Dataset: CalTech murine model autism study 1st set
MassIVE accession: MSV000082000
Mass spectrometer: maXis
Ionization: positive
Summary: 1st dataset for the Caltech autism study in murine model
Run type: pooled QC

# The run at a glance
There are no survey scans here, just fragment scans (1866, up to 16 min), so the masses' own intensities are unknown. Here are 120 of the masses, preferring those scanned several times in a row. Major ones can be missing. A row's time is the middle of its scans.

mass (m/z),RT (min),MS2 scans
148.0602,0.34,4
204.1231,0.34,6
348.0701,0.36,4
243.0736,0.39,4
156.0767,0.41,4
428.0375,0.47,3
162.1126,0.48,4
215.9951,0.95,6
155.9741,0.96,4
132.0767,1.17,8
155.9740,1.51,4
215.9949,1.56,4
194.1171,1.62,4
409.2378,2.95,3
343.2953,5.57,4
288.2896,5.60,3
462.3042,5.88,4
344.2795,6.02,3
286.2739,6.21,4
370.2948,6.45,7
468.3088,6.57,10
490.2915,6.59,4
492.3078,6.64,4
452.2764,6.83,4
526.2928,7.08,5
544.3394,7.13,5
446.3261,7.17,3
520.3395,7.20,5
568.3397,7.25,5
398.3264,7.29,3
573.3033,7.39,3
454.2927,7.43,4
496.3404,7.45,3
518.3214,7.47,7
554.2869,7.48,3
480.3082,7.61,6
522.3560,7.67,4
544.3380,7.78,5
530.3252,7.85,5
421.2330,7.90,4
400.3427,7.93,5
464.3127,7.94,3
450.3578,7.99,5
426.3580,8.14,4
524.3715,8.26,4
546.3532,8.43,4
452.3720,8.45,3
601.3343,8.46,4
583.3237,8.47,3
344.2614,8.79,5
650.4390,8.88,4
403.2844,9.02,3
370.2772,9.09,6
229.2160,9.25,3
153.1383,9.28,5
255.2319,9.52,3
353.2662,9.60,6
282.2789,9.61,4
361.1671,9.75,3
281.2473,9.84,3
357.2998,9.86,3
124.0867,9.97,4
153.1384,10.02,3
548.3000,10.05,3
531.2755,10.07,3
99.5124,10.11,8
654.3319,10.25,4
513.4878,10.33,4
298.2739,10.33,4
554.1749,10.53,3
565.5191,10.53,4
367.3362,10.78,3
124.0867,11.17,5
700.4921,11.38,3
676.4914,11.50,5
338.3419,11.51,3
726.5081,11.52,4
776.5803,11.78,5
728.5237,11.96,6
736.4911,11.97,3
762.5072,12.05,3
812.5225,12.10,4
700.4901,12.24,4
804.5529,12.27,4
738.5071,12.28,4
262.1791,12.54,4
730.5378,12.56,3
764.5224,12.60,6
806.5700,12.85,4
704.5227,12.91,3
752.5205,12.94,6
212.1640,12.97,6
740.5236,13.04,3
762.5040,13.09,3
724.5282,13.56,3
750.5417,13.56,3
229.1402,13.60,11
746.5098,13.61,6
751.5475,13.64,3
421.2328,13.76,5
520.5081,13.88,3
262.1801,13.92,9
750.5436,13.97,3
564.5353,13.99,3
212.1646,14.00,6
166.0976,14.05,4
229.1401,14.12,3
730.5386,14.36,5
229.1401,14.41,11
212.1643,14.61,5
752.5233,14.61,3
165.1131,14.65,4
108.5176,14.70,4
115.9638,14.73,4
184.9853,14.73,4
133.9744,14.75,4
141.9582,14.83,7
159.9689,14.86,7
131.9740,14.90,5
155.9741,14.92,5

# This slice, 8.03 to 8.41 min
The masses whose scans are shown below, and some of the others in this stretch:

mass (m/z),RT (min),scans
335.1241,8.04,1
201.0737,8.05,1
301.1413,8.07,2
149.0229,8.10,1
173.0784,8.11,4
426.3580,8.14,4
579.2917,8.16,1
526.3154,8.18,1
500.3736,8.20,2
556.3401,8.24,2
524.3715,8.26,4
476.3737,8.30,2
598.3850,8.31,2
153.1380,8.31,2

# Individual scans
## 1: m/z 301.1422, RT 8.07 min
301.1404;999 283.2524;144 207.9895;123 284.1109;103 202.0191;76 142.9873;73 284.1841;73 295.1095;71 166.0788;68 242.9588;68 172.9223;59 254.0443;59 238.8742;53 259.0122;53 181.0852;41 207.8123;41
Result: Best ion formula, uncertain: C16H22NaO4+. This ion alone may not settle the call.

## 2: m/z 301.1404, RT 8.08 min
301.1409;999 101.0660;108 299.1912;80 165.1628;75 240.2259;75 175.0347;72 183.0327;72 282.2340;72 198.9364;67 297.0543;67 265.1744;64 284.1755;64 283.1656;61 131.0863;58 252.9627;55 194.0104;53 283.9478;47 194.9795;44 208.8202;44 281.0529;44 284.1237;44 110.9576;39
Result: The ion is C16H22NaO4+. This ion alone may not settle the call.

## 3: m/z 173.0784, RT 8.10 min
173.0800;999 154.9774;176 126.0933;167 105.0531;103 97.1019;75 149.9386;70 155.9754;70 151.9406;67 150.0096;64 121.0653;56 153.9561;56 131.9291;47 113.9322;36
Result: No confident formula. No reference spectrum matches.

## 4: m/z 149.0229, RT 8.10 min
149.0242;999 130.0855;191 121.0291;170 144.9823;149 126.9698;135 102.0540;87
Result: The ion is C8H5O3+.

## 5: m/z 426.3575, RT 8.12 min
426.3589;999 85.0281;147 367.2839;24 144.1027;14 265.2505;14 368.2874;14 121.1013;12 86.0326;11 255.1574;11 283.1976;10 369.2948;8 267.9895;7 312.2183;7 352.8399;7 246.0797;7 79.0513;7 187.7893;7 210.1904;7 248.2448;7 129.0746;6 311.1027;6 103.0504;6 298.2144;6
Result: acylcarnitine; CAR 18:1; C25H47NO4; [M+H]+.
Annotated peaks: 426.3589 = C25H48NO4+ precursor; 367.2839 = C22H39O4+ (loss of C3H9N); 312.2183 = C17H30NO4+; 265.2505 = C18H33O+; 255.1574 = C14H23O4+; 144.1027 = C7H14NO2+; 121.1013 = C9H13+; 85.0281 = C4H5O2+

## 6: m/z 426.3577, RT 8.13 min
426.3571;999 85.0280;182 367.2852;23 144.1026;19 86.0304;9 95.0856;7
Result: The ion is C25H48NO4+. Likely class: Fatty Acyls.
Annotated peaks: 426.3571 = C25H48NO4+ precursor; 367.2852 = C22H39O4+ (loss of C3H9N); 144.1026 = C7H14NO2+; 95.0856 = C7H11+; 85.0280 = C4H5O2+

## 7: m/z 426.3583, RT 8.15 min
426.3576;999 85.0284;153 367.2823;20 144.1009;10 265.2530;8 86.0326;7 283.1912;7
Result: The ion is C25H48NO4+. Likely class: Fatty Acyls.
Annotated peaks: 426.3576 = C25H48NO4+ precursor; 367.2823 = C22H39O4+ (loss of C3H9N); 283.1912 = C16H27O4+; 265.2530 = C18H33O+; 144.1009 = C7H14NO2+; 85.0284 = C4H5O2+

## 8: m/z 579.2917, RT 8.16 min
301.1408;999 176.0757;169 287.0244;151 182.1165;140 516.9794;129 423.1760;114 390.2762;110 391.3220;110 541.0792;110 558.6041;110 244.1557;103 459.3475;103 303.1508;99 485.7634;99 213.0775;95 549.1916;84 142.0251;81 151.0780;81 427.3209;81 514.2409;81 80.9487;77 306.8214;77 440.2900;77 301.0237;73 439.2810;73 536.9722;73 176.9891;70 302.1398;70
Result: Best ion formula, uncertain: C32H44NaO8+. This scan alone may not settle the call.
Annotated peaks: 423.1760 = C23H28NaO6+; 301.1408 = C16H22NaO4+

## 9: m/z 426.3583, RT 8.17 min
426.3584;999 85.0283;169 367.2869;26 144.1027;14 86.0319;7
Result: CAR 18:1, C25H47NO4, [M+H]+; acylcarnitine by its class-specific fragments.
Annotated peaks: 426.3584 = C25H48NO4+ precursor; 144.1027 = C7H14NO2+; 85.0283 = C4H5O2+

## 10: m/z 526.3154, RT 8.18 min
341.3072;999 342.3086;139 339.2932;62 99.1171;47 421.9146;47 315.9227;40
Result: Best ion formula, uncertain: C24H49NO9P+. Likely class: Glycerophospholipids.
Annotated peaks: 341.3072 = C21H41O3+; 99.1171 = C7H15+

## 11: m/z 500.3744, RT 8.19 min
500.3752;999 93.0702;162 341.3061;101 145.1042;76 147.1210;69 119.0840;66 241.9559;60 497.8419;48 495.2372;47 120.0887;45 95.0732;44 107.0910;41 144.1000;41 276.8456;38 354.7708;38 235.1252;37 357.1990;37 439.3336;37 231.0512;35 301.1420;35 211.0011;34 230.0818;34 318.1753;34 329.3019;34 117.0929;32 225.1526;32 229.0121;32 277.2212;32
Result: Best ion formula, uncertain: C31H50NO4+.

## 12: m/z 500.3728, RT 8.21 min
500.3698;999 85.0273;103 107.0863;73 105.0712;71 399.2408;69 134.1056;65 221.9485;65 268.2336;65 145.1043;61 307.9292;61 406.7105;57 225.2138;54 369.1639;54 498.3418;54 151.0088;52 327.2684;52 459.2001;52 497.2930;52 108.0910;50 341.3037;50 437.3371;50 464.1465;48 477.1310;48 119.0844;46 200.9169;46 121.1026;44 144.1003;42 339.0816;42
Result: Best ion formula, uncertain: C31H50NO4+.

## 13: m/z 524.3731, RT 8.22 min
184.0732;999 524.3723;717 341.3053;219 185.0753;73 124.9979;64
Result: [M+H]+ of LPC 18:0, C26H54NO7P (rule-based lipid annotation).
Annotated peaks: 341.3053 = C21H41O3+; 184.0732 = C5H15NO4P+

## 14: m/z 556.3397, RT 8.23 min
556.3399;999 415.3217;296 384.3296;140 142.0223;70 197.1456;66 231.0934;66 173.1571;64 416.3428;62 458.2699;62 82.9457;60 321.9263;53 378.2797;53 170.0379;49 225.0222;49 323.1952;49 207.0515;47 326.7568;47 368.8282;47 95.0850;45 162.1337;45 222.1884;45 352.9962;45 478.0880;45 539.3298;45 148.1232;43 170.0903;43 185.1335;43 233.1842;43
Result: Fragments are those of a lysophosphatidylethanolamine. Mass fits LPE 24:5, C29H50NO7P, as [M+H]+. The chain is known only by its carbons and double bonds.
Annotated peaks: 556.3399 = C29H51NO7P+ precursor; 415.3217 = C27H43O3+; 378.2797 = C26H36NO+; 207.0515 = C10H9NO4+•; 185.1335 = C14H17+; 95.0850 = C7H11+

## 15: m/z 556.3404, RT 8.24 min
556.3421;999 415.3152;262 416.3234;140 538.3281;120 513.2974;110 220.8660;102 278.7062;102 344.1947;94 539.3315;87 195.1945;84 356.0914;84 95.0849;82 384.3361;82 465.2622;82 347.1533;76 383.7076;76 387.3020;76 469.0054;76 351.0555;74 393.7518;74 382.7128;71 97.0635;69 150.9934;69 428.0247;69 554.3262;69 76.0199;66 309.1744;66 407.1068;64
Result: Best ion formula, uncertain: C29H51NO7P+. This scan alone may not settle the call.

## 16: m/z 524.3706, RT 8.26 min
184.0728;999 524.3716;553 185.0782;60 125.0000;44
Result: The ion is C26H55NO7P+. Likely class: Glycerophospholipids.
Annotated peaks: 524.3716 = C26H55NO7P+ precursor; 184.0728 = C5H15NO4P+; 125.0000 = C2H6O4P+

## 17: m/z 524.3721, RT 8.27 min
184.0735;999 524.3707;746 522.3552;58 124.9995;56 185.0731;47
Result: The ion is C26H55NO7P+. Likely class: Glycerophospholipids.
Annotated peaks: 524.3707 = C26H55NO7P+ precursor; 184.0735 = C5H15NO4P+; 124.9995 = C2H6O4P+

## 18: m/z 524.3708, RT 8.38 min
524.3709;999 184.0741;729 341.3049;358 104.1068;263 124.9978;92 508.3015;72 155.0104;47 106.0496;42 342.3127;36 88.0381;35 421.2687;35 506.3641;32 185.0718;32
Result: Lipid: LPC 18:0 (C26H54NO7P, [M+H]+).
Annotated peaks: 524.3709 = C26H55NO7P+ precursor; 421.2687 = C21H42O6P+; 341.3049 = C21H41O3+; 184.0741 = C5H15NO4P+; 155.0104 = C3H8O5P+; 106.0496 = C3H8NO3+; 104.1068 = C5H14NO+; 88.0381 = C3H6NO2+

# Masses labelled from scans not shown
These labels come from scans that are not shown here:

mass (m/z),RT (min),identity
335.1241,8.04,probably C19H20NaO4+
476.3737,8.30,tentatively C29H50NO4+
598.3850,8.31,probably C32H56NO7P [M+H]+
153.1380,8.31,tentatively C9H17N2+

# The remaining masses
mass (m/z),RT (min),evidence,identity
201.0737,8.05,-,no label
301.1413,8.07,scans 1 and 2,tentatively C16H22NaO4+
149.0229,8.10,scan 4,probably C8H5O3+
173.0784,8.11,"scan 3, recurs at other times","no label (perhaps background, or a peak's tail)"
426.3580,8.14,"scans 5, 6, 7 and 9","CAR 18:1, C25H47NO4 [M+H]+"
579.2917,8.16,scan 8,tentatively C32H44NaO8+
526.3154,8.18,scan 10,tentatively C24H49NO9P+
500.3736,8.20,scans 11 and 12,tentatively C31H50NO4+
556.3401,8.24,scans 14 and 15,"LPE 24:5, C29H50NO7P [M+H]+"
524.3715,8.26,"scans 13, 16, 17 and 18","LPC 18:0, C26H54NO7P [M+H]+"